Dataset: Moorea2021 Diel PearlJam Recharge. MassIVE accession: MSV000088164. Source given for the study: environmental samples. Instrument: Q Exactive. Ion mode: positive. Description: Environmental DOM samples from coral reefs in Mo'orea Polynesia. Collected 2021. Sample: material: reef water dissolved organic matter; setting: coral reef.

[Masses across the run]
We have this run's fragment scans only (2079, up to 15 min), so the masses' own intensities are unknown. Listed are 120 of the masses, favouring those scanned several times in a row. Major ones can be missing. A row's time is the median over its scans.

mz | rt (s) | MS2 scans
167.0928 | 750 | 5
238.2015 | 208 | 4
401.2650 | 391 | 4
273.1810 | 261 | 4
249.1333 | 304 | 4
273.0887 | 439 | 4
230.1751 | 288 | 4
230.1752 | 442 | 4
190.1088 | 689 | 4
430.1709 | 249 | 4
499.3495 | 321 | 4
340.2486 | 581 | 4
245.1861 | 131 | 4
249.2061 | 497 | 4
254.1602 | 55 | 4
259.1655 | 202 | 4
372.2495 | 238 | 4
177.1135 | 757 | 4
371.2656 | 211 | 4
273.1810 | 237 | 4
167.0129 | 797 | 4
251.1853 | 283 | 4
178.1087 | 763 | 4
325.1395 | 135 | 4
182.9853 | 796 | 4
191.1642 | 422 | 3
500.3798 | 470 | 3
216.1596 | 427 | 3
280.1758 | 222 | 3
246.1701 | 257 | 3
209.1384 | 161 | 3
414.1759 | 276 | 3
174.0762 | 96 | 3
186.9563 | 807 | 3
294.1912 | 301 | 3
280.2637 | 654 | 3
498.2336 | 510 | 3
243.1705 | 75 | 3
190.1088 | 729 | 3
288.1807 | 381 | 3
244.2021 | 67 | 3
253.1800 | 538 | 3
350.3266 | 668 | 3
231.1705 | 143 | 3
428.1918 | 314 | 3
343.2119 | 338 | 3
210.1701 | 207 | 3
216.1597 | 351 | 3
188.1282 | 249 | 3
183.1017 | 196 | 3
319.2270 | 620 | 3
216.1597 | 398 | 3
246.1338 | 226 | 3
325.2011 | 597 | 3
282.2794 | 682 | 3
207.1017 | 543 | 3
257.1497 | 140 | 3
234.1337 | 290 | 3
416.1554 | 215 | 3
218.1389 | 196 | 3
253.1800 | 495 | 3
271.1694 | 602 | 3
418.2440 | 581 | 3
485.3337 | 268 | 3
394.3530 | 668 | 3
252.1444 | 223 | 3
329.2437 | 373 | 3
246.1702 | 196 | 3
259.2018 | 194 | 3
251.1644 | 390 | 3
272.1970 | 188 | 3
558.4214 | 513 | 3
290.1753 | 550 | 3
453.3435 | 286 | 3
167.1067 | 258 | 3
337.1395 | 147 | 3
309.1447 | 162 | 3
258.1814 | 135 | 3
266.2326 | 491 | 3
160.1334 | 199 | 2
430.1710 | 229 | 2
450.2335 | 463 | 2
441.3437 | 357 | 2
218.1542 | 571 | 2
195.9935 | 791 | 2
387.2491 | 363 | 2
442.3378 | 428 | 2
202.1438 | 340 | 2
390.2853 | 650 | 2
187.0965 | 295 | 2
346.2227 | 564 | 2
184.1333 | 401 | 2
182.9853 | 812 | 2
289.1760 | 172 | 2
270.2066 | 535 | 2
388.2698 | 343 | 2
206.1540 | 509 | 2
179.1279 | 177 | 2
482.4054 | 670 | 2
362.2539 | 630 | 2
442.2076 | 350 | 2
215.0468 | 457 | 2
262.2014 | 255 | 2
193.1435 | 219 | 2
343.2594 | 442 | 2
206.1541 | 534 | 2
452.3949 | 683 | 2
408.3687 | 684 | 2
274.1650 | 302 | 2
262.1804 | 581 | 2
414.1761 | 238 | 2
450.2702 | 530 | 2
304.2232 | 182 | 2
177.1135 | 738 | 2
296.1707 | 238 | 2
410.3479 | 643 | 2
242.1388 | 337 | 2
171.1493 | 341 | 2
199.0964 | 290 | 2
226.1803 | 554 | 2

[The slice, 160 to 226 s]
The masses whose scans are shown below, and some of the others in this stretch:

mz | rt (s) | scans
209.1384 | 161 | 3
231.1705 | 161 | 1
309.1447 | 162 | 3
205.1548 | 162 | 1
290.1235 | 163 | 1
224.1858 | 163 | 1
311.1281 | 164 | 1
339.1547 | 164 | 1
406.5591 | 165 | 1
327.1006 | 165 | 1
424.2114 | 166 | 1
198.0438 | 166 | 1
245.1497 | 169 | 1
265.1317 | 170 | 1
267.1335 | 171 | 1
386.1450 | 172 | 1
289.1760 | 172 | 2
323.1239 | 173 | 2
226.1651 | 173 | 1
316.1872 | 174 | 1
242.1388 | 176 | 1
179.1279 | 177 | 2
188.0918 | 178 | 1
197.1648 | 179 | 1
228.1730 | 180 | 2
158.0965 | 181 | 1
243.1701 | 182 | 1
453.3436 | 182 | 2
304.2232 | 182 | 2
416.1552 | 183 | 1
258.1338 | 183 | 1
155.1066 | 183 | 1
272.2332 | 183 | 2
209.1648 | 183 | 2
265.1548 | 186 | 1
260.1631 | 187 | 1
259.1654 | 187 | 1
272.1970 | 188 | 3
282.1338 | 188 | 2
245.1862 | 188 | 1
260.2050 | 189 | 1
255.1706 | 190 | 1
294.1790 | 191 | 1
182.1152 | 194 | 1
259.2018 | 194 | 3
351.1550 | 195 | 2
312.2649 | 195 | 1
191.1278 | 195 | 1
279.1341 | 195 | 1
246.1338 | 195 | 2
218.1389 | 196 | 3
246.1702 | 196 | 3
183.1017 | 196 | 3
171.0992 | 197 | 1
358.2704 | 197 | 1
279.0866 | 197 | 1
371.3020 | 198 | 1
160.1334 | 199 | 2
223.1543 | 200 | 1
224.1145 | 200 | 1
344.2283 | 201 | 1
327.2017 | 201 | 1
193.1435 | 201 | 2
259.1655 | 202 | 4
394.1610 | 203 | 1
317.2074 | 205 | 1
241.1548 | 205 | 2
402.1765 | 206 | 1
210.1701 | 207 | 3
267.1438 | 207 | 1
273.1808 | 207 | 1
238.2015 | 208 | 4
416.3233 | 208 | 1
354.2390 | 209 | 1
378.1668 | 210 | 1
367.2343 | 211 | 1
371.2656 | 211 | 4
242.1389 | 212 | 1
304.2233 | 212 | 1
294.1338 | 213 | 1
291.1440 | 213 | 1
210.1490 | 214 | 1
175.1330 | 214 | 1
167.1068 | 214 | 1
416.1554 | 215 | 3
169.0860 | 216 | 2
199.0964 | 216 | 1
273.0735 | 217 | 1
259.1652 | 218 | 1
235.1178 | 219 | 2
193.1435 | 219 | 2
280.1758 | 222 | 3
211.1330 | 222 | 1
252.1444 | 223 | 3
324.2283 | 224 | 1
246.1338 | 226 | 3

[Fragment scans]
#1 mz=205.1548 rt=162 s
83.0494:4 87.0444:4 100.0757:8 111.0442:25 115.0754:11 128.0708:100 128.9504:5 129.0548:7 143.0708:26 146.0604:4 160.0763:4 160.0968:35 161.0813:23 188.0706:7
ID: Likely formula C9H17NO3 ([M+NH4]+, ion C9H21N2O3+).
Candidates for C9H17NO3 [M+NH4]+, with the chance of each:
  0.13 7-(dimethylamino)-7-oxoheptanoic acid, CN(C)C(=O)CCCCCC(=O)O
  0.87 none of these
Peak formulas, by exact mass:
  83.0494 C5H7O+
  87.0444 C4H7O2+
  100.0757 C5H10NO+
  111.0442 C6H7O2+
  115.0754 C6H11O2+ (loss of C3H10N2O)
  128.0708 C6H10NO2+
  160.0968 C7H14NO3+ (loss of C2H7N)

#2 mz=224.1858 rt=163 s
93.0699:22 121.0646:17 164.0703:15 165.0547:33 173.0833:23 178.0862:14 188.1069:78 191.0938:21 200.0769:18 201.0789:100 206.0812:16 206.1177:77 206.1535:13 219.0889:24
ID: Not annotated.

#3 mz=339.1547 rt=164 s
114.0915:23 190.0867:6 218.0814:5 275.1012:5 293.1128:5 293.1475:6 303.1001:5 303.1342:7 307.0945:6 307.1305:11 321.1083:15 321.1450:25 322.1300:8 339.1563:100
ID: Best ion formula, uncertain: C16H23N2O6+.
Peak formulas, by exact mass:
  114.0915 C6H12NO+
  190.0867 C11H12NO2+
  218.0814 C12H12NO3+
  293.1128 C14H17N2O5+ (loss of C2H6O)
  303.1342 C16H19N2O4+ (loss of 2 H2O)
  321.1450 C16H21N2O5+ (loss of H2O)
  322.1300 C16H20NO6+ (loss of NH3)
  339.1563 C16H23N2O6+ precursor

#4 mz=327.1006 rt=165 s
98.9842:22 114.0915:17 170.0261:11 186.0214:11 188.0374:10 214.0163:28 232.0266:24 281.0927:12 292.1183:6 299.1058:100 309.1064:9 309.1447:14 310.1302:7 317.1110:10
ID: Reads as metal adduct ion.

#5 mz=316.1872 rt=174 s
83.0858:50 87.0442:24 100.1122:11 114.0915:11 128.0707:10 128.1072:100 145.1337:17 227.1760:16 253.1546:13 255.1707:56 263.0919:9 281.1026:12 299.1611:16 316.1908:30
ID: Ion formula C14H26N3O5+; adduct and structure open. Class: Carboxylic acids and derivatives.
Peak formulas, by exact mass:
  83.0858 C6H11+
  87.0442 C4H7O2+
  100.1122 C6H14N+
  114.0915 C6H12NO+
  128.0707 C6H10NO2+
  128.1072 C7H14NO+
  145.1337 C7H17N2O+
  227.1760 C12H23N2O2+ (loss of C2H3NO3)
  253.1546 C13H21N2O3+ (loss of CH5NO2)
  255.1707 C13H23N2O3+ (loss of CH3NO2)
  299.1611 C14H23N2O5+ (loss of NH3)
  316.1908 C14H26N3O5+ precursor

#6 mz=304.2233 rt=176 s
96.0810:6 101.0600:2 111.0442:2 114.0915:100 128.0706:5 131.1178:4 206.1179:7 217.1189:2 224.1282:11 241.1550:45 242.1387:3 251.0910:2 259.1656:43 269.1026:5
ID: Likely formula C14H26N2O4 ([M+NH4]+, ion C14H30N3O4+).
Peak formulas, by exact mass:
  96.0810 C6H10N+
  114.0915 C6H12NO+
  128.0706 C6H10NO2+
  241.1550 C12H21N2O3+
  259.1656 C12H23N2O4+ (loss of C2H7N)

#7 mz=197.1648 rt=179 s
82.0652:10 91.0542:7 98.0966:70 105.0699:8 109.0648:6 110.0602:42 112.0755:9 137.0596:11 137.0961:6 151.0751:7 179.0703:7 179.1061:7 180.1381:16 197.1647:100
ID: Ion formula C11H21N2O+; adduct and structure open.
Peak formulas, by exact mass:
  82.0652 C5H8N+
  91.0542 C7H7+
  98.0966 C6H12N+ (loss of C5H9NO)
  105.0699 C8H9+
  109.0648 C7H9O+ (loss of C4H12N2)
  110.0602 C6H8NO+ (loss of C5H13N)
  112.0755 C6H10NO+ (loss of C5H11N)
  137.0961 C9H13O+ (loss of C2H8N2)
  180.1381 C11H18NO+ (loss of NH3)
  197.1647 C11H21N2O+ precursor

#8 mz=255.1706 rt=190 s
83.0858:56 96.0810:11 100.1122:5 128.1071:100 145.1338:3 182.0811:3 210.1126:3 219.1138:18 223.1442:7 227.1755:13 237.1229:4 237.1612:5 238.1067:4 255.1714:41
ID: Ion formula C13H23N2O3+; adduct and structure open. This ion alone may not settle the call.
Peak formulas, by exact mass:
  83.0858 C6H11+
  96.0810 C6H10N+
  100.1122 C6H14N+
  128.1071 C7H14NO+
  223.1442 C12H19N2O2+ (loss of CH4O)
  227.1755 C12H23N2O2+ (loss of CO)
  255.1714 C13H23N2O3+ precursor

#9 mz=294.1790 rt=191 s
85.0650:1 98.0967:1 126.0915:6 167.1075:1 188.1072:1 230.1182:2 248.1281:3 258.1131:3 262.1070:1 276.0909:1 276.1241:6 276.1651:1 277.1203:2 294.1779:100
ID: Best ion formula, uncertain: C13H25N3NaO3+. This ion alone may not settle the call.

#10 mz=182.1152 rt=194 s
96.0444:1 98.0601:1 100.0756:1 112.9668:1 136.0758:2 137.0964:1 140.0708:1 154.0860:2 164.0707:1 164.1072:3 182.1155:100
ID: Ion formula C8H17NNaO2+; adduct and structure open. This ion alone may not settle the call.

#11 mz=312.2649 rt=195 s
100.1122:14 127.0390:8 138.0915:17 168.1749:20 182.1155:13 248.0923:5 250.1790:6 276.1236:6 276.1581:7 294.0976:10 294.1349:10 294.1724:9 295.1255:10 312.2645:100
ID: Low-mass fragments fit 168.1749 C11H22N+, 138.0915 C8H12NO+, 100.1122 C6H14N+. Tentative formulas, best first: C17H34N3O2+, score 0.14.

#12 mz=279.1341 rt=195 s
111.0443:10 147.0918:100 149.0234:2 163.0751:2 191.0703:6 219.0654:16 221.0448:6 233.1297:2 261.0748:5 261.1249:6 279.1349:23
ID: [M+H]+ of C14H18N2O4; best candidate, uncertain: alpha-ribazole, Cc1cc2ncn(C3OC(CO)C(O)C3O)c2cc1C.
Candidates for C14H18N2O4 [M+H]+, with the chance of each:
  0.68 alpha-ribazole, Cc1cc2ncn(C3OC(CO)C(O)C3O)c2cc1C
  0.32 none of these
Peak formulas, by exact mass:
  111.0443 C6H7O2+
  147.0918 C9H11N2+
  191.0703 C11H11O3+ (loss of C3H8N2O)
  219.0654 C12H11O4+ (loss of C2H8N2)
  279.1349 C14H19N2O4+ precursor

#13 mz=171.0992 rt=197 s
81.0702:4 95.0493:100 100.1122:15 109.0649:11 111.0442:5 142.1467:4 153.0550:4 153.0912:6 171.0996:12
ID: Ion formula C7H16NaO3+; adduct and structure open. This ion alone may not settle the call.

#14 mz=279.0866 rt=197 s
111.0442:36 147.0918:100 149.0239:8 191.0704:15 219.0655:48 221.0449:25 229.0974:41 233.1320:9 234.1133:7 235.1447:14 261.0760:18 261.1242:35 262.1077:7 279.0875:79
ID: Best ion formula, uncertain: C14H15O6+.

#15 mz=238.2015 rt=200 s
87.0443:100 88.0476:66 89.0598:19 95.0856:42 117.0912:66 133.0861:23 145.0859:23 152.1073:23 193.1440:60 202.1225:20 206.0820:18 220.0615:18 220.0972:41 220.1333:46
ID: Best ion formula, uncertain: C11H28NO4+. A better scan would help confirm this.

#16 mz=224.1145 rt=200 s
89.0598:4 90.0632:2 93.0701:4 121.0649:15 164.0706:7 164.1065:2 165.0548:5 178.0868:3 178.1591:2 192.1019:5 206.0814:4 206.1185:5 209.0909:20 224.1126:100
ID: Low-mass fragments fit 93.0701 C7H9+, 89.0598 C4H9O2+.

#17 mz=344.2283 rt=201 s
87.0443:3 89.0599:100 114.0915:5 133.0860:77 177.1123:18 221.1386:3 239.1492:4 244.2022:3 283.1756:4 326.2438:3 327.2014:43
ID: C14H30O8, seen as [M+NH4]+; assigned to heptaethylene glycol, OCCOCCOCCOCCOCCOCCOCCO. Class: Organooxygen compounds.
Candidates for C14H30O8 [M+NH4]+, with the chance of each:
  0.96 heptaethylene glycol, OCCOCCOCCOCCOCCOCCOCCO
  0.04 none of these
Peak formulas, by exact mass:
  89.0599 C4H9O2+ (*CCOCCO)
  133.0860 C6H13O3+ (*CCOCCOCCO)
  177.1123 C8H17O4+ (*CCOCCOCCOCCO)
  283.1756 C12H27O7+ (*OCCOCCOCCOCCOCCOCCO)
  327.2014 C14H31O8+ (loss of NH3)

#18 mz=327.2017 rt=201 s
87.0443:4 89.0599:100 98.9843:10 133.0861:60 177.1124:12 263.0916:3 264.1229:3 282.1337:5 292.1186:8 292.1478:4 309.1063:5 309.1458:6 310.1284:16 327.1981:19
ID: Appears at about the same time as scan 17, and together they fit one molecule, C14H30O8, as [M+NH4]+ there and [M+H]+ here. Tentatively heptaethylene glycol, OCCOCCOCCOCCOCCOCCOCCO or a related isomer (C14H30O8, [M+H]+).
Candidates for C14H30O8 [M+H]+, with the chance of each:
  0.14 heptaethylene glycol, OCCOCCOCCOCCOCCOCCOCCO
  0.86 none of these
Peak formulas, by exact mass:
  89.0599 C4H9O2+
  133.0861 C6H13O3+
  177.1124 C8H17O4+
  327.1981 C14H31O8+ precursor

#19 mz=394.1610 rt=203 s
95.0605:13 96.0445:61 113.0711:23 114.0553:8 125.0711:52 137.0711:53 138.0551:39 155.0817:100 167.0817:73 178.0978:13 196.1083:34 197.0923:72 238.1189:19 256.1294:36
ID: Best ion formula, uncertain: C18H24N3O7+.
Peak formulas, by exact mass:
  95.0605 C5H7N2+
  96.0445 C5H6NO+
  113.0711 C5H9N2O+
  114.0553 C5H8NO2+
  125.0711 C6H9N2O+
  137.0711 C7H9N2O+
  138.0551 C7H8NO2+
  155.0817 C7H11N2O2+
  167.0817 C8H11N2O2+
  178.0978 C9H12N3O+
  196.1083 C9H14N3O2+
  197.0923 C9H13N2O3+
  238.1189 C11H16N3O3+
  256.1294 C11H18N3O4+

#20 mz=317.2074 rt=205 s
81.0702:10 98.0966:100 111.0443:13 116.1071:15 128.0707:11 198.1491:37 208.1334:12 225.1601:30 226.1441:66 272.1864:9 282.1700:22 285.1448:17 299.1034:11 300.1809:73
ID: Ion formula C15H29N2O5+; adduct and structure open.
Peak formulas, by exact mass:
  81.0702 C6H9+
  98.0966 C6H12N+
  111.0443 C6H7O2+
  116.1071 C6H14NO+
  128.0707 C6H10NO2+
  198.1491 C11H20NO2+
  208.1334 C12H18NO2+
  225.1601 C12H21N2O2+ (loss of C3H8O3)
  226.1441 C12H20NO3+ (loss of C3H9NO2)
  272.1864 C14H26NO4+ (loss of CH3NO)
  282.1700 C15H24NO4+ (loss of H2O + NH3)
  300.1809 C15H26NO5+ (loss of NH3)

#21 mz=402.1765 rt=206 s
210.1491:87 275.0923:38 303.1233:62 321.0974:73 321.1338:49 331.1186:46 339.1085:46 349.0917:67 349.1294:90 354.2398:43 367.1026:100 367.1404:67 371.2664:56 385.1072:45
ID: Ion formula C18H28NO9+; adduct and structure open.
Peak formulas, by exact mass:
  210.1491 C12H20NO2+
  275.0923 C15H15O5+
  303.1233 C17H19O5+
  321.0974 C16H17O7+
  321.1338 C17H21O6+
  331.1186 C18H19O6+
  339.1085 C16H19O8+
  349.1294 C18H21O7+ (loss of 2 H2O + NH3)
  367.1404 C18H23O8+ (loss of H2O + NH3)

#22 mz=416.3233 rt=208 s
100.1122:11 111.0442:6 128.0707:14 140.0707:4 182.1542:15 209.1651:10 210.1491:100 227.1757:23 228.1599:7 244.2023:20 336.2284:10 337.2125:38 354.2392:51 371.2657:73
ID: Neutral losses: C2H7N to 371.2657. Low-mass fragments fit 128.0707 C6H10NO2+, 111.0442 C6H7O2+, 100.1122 C6H14N+.

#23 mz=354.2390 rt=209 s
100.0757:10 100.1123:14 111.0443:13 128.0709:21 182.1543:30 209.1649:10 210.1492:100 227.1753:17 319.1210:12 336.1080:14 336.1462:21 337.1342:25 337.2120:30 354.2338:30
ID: Ion formula C18H32N3O4+; adduct and structure open.
Peak formulas, by exact mass:
  100.0757 C5H10NO+
  100.1123 C6H14N+
  111.0443 C6H7O2+
  128.0709 C6H10NO2+
  182.1543 C11H20NO+
  209.1649 C12H21N2O+
  210.1492 C12H20NO2+
  227.1753 C12H23N2O2+
  337.2120 C18H29N2O4+ (loss of NH3)

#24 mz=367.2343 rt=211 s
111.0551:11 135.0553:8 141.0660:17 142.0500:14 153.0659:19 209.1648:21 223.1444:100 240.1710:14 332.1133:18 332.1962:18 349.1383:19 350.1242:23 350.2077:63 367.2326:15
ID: Ion formula C18H31N4O4+; adduct and structure open.
Peak formulas, by exact mass:
  111.0551 C5H7N2O+
  135.0553 C7H7N2O+
  141.0660 C6H9N2O2+
  142.0500 C6H8NO3+
  153.0659 C7H9N2O2+
  209.1648 C12H21N2O+
  223.1444 C12H19N2O2+
  240.1710 C12H22N3O2+
  332.1962 C18H26N3O3+ (loss of H2O + NH3)
  350.2077 C18H28N3O4+ (loss of NH3)
  367.2326 C18H31N4O4+ precursor

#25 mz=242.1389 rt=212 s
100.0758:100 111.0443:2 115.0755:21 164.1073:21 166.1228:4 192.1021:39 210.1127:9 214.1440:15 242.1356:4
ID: Ion formula C12H20NO4+; adduct and structure open.
Peak formulas, by exact mass:
  100.0758 C5H10NO+
  115.0755 C6H11O2+
  164.1073 C10H14NO+ (loss of C2H6O3)
  166.1228 C10H16NO+ (loss of C2H4O3)
  192.1021 C11H14NO2+
  210.1127 C11H16NO3+ (loss of CH4O)
  214.1440 C11H20NO3+ (loss of CO)

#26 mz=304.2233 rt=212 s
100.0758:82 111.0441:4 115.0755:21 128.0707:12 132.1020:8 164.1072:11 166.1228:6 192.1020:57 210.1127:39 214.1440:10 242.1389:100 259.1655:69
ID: Neutral losses: C2H7N to 259.1655. Low-mass fragments fit 166.1228 C10H16NO+, 132.1020 C6H14NO2+, 128.0707 C6H10NO2+, 115.0755 C6H11O2+, 100.0758 C5H10NO+. Tentative formulas, best first: C14H30N3O4+, score 0.18.

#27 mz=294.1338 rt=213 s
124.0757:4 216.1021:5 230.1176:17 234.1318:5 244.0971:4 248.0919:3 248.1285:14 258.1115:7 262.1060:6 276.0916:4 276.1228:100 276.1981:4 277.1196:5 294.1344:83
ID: Likely formula C15H19NO5 ([M+H]+, ion C15H20NO5+).
Peak formulas, by exact mass:
  124.0757 C7H10NO+
  216.1021 C13H14NO2+ (loss of C2H6O3)
  230.1176 C14H16NO2+ (loss of CH2O2 + H2O)
  248.1285 C14H18NO3+ (loss of CH2O2)
  276.1228 C15H18NO4+ (loss of H2O)
  294.1344 C15H20NO5+ precursor

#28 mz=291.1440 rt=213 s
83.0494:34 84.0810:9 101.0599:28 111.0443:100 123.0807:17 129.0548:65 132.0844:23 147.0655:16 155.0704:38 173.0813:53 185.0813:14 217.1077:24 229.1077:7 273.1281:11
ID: Tentative formulas, best first: C13H23O7+, score 0.78. If right, neutral C13H22O7, [M+H]+. Assuming C13H23O7+: assigned product ions: 229.1077 C11H17O5+, 217.1077 C10H17O5+, 185.0813 C9H13O4+, 173.0813 C8H13O4+, 155.0704 C8H11O3+, 147.0655 C6H11O4+, 129.0548 C6H9O3+, 123.0807 C8H11O+, 111.0443 C6H7O2+, 101.0599 C5H9O2+, 83.0494 C5H7O+.

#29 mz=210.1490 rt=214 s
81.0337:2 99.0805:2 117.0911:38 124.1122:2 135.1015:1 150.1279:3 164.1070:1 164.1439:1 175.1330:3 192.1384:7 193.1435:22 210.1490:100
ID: Ion formula C12H20NO2+; adduct and structure open.
Peak formulas, by exact mass:
  81.0337 C5H5O+
  99.0805 C6H11O+
  117.0911 C6H13O2+ (loss of C6H7N)
  124.1122 C8H14N+ (loss of C4H6O2)
  150.1279 C10H16N+ (loss of C2H4O2)
  192.1384 C12H18NO+ (loss of H2O)
  210.1490 C12H20NO2+ precursor

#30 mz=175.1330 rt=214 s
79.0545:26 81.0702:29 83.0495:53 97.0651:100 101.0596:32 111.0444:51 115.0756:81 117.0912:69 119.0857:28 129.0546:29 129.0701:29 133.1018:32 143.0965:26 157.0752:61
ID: Likely formula C9H18O3 ([M+H]+, ion C9H19O3+).
Peak formulas, by exact mass:
  79.0545 C6H7+
  81.0702 C6H9+
  83.0495 C5H7O+
  97.0651 C6H9O+
  101.0596 C5H9O2+ (loss of C4H10O)
  115.0756 C6H11O2+ (loss of C3H8O)
  117.0912 C6H13O2+ (loss of C3H6O)

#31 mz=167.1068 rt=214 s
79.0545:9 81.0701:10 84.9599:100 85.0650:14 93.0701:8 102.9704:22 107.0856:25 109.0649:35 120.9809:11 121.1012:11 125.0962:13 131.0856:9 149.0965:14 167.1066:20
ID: Likely formula C10H14O2 ([M+H]+, ion C10H15O2+).

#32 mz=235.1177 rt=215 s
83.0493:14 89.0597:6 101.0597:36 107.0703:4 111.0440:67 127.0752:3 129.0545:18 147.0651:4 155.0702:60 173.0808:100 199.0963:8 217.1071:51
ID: [M+H]+ of C10H18O6; best candidate, uncertain: 6-[2-(2-hydroxyethoxy)ethoxy]-6-oxohexanoic acid, O=C(O)CCCCC(=O)OCCOCCO. Class: Hydroxy acids and derivatives.
Candidates for C10H18O6 [M+H]+, with the chance of each:
  0.53 6-[2-(2-hydroxyethoxy)ethoxy]-6-oxohexanoic acid, O=C(O)CCCCC(=O)OCCOCCO
  0.18 bis(2-hydroxyethyl) hexanedioate, O=C(CCCCC(=O)OCCO)OCCO
  0.29 none of these
Peak formulas, by exact mass:
  83.0493 C5H7O+
  89.0597 C4H9O2+
  101.0597 C5H9O2+
  107.0703 C4H11O3+
  111.0440 C6H7O2+
  129.0545 C6H9O3+
  155.0702 C8H11O3+
  173.0808 C8H13O4+ (loss of C2H6O2)
  199.0963 C10H15O4+ (loss of 2 H2O)
  217.1071 C10H17O5+ (loss of H2O)

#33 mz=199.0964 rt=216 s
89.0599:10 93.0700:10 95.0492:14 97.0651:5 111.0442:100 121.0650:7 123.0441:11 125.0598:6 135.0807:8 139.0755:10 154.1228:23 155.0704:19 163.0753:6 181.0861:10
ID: Appears at about the same time as scan 32, and together they fit one molecule, C10H18O6, as [M+H]+ there and [M+H-2H2O]+ here. The ion is then C10H15O4+.
Peak formulas, by exact mass:
  89.0599 C4H9O2+
  93.0700 C7H9+
  95.0492 C6H7O+
  97.0651 C6H9O+
  111.0442 C6H7O2+ (loss of C4H8O2)
  121.0650 C8H9O+ (loss of C2H6O3)
  123.0441 C7H7O2+ (loss of C3H8O2)
  125.0598 C7H9O2+ (loss of C3H6O2)
  135.0807 C9H11O+ (loss of CH2O2 + H2O)
  139.0755 C8H11O2+ (loss of C2H4O2)
  155.0704 C8H11O3+ (loss of C2H4O)
  163.0753 C10H11O2+ (loss of 2 H2O)
  181.0861 C10H13O3+ (loss of H2O)

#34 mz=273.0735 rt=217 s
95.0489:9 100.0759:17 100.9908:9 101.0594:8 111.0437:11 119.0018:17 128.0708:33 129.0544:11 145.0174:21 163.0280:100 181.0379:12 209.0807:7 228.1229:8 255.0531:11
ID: Elutes with scan 32, and together they fit one molecule, C10H18O6, as [M+H]+ there and [M+K]+ here. Going by this scan only: Low-mass fragments fit 129.0544 C6H9O3+, 128.0708 C6H10NO2+, 101.0594 C5H9O2+, 100.0759 C5H10NO+, 95.0489 C6H7O+.

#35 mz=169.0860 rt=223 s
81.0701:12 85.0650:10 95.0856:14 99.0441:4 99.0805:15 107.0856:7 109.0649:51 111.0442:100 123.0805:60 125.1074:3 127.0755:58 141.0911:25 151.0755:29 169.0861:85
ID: Ion formula C9H13O3+; adduct and structure open.
Candidates for C9H12O3 [M+H]+, with the chance of each:
  0.18 3-methyl-2-(3-oxobutyl)-2H-furan-5-one, CC(=O)CCC1OC(=O)C=C1C
  0.04 Epoxyoxophorone, CC1(C)CC(=O)C2OC2(C)C1=O
  0.03 2-(3-oxobutyl)cyclopentane-1,3-dione, CC(=O)CCC1C(=O)CCC1=O
  0.03 CC(=O)CCC1=C(C)COC1=O (in silico)
  0.72 none of these
Peak formulas, by exact mass:
  81.0701 C6H9+ (loss of C3H4O3)
  85.0650 C5H9O+ (loss of C4H4O2)
  95.0856 C7H11+ (loss of C2H2O3)
  99.0805 C6H11O+ (loss of C3H2O2)
  107.0856 C8H11+ (loss of CH2O3)
  109.0649 C7H9O+ (loss of C2H4O2)
  111.0442 C6H7O2+ (loss of C3H6O)
  123.0805 C8H11O+ (loss of CH2O2)
  127.0755 C7H11O2+ (loss of C2H2O)
  141.0911 C8H13O2+ (loss of CO)
  151.0755 C9H11O2+ (loss of H2O)
  169.0861 C9H13O3+ precursor

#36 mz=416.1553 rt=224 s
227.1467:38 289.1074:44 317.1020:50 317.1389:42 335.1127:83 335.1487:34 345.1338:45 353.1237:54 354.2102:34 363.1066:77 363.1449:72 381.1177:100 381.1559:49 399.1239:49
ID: Ion formula C18H26NO10+; adduct and structure open.
Peak formulas, by exact mass:
  289.1074 C16H17O5+
  317.1020 C17H17O6+
  335.1127 C17H19O7+
  353.1237 C17H21O8+ (loss of CH5NO2)
  363.1066 C18H19O8+ (loss of 2 H2O + NH3)
  381.1177 C18H21O9+ (loss of H2O + NH3)

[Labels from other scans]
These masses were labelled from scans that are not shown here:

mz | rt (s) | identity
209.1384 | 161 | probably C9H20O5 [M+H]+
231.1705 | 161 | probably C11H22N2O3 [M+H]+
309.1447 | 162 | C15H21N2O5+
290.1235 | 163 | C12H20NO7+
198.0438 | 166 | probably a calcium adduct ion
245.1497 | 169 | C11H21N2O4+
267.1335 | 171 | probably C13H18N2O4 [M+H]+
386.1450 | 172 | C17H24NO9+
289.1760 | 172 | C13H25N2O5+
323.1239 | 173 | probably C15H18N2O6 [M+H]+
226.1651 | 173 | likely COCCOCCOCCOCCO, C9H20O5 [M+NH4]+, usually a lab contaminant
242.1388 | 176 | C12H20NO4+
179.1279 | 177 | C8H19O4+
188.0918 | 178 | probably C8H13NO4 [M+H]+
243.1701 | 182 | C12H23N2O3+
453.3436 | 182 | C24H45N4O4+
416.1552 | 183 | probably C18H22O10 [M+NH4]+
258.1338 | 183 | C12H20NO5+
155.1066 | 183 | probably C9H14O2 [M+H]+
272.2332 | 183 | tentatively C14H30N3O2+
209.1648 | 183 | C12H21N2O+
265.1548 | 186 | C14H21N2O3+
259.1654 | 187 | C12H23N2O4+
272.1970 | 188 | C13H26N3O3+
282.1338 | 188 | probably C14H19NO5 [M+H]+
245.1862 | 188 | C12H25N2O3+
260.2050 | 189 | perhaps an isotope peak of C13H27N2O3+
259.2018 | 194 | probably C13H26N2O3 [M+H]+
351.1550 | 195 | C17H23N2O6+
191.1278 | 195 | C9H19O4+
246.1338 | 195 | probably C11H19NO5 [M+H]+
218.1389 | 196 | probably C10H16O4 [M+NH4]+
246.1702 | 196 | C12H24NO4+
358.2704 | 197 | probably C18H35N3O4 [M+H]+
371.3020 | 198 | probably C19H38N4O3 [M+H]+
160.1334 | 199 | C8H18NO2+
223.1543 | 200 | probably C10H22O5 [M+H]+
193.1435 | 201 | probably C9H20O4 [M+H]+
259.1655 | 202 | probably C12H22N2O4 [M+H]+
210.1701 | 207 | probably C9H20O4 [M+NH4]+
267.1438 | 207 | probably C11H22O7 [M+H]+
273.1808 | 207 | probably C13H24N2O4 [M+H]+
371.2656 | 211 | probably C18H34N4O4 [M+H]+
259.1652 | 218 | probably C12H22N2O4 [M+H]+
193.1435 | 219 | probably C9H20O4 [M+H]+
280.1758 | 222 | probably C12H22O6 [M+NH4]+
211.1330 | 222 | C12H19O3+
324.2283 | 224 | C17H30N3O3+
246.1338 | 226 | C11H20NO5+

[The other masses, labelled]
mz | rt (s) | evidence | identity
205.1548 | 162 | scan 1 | probably C9H17NO3 [M+NH4]+
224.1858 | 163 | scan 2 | unassigned
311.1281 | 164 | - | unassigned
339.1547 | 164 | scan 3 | tentatively C16H23N2O6+
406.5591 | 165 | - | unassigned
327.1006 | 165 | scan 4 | probably a metal adduct ion
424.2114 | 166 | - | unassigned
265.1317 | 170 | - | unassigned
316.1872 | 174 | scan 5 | C14H26N3O5+
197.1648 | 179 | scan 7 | C11H21N2O+
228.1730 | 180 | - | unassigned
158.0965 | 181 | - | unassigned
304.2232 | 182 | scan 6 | probably C14H26N2O4 [M+NH4]+
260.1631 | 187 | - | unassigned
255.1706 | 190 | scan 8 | probably C13H23N2O3+
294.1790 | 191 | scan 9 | tentatively C13H25N3NaO3+
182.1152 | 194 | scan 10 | probably C8H17NNaO2+
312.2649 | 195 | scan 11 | unassigned
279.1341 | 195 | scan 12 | tentatively alpha-ribazole, C14H18N2O4 [M+H]+
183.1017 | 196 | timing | probably [M+H-H2O]+ of the molecule that gives 218.1389 (C10H16O4)
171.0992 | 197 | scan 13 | probably C7H16NaO3+
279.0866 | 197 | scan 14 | tentatively C14H15O6+
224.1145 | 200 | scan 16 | unassigned
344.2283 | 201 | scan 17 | heptaethylene glycol, C14H30O8 [M+NH4]+, usually a lab contaminant
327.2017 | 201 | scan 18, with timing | probably [M+H]+ of the molecule that gives 344.2283 (heptaethylene glycol), usually a lab contaminant
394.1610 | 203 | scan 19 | tentatively C18H24N3O7+
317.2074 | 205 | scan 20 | C15H29N2O5+
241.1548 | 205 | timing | probably [M+H-H2O]+ of the molecule that gives 259.1655 (C12H22N2O4)
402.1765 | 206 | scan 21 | C18H28NO9+
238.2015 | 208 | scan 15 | tentatively C11H28NO4+
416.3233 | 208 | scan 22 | unassigned
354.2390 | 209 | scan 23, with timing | probably [M+H-NH3]+ of the molecule that gives 371.2656 (C18H34N4O4)
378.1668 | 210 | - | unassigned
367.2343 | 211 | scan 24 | C18H31N4O4+
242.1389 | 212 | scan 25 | C12H20NO4+
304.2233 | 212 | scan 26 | unassigned
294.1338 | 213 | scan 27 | probably C15H19NO5 [M+H]+
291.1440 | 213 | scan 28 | unassigned
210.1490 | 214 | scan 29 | C12H20NO2+
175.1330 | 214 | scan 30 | probably C9H18O3 [M+H]+
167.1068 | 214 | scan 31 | probably C10H14O2 [M+H]+
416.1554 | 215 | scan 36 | C18H26NO10+
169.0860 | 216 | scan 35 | C9H13O3+
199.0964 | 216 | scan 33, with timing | probably [M+H-2H2O]+ of the molecule that gives 235.1178 (C10H18O6), usually a lab contaminant
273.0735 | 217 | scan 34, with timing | probably [M+K]+ of the molecule that gives 235.1178 (C10H18O6), usually a lab contaminant
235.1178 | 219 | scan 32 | tentatively 6-[2-(2-hydroxyethoxy)ethoxy]-6-oxohexanoic acid, C10H18O6 [M+H]+, usually a lab contaminant
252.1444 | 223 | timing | probably [M+NH4]+ of the molecule that gives 235.1178 (C10H18O6), usually a lab contaminant

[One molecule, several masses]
- At 196 s, 2 masses probably come from one molecule, C10H16O4: 218.1389 [M+NH4]+ and 183.1017 [M+H-H2O]+.
- At 201 s, 2 masses probably come from one molecule, heptaethylene glycol (C14H30O8), usually a lab contaminant: 344.2283 [M+NH4]+ and 327.2017 [M+H]+.
- At 202 s, 2 masses probably come from one molecule, C12H22N2O4: 259.1655 [M+H]+ and 241.1548 [M+H-H2O]+.
- At 211 s, 2 masses probably come from one molecule, C18H34N4O4: 371.2656 [M+H]+ and 354.2390 [M+H-NH3]+.
- At 219 s, 4 masses probably come from one molecule, tentatively 6-[2-(2-hydroxyethoxy)ethoxy]-6-oxohexanoic acid (C10H18O6), usually a lab contaminant: 235.1178 [M+H]+, 252.1444 [M+NH4]+, 273.0735 [M+K]+ and 199.0964 [M+H-2H2O]+.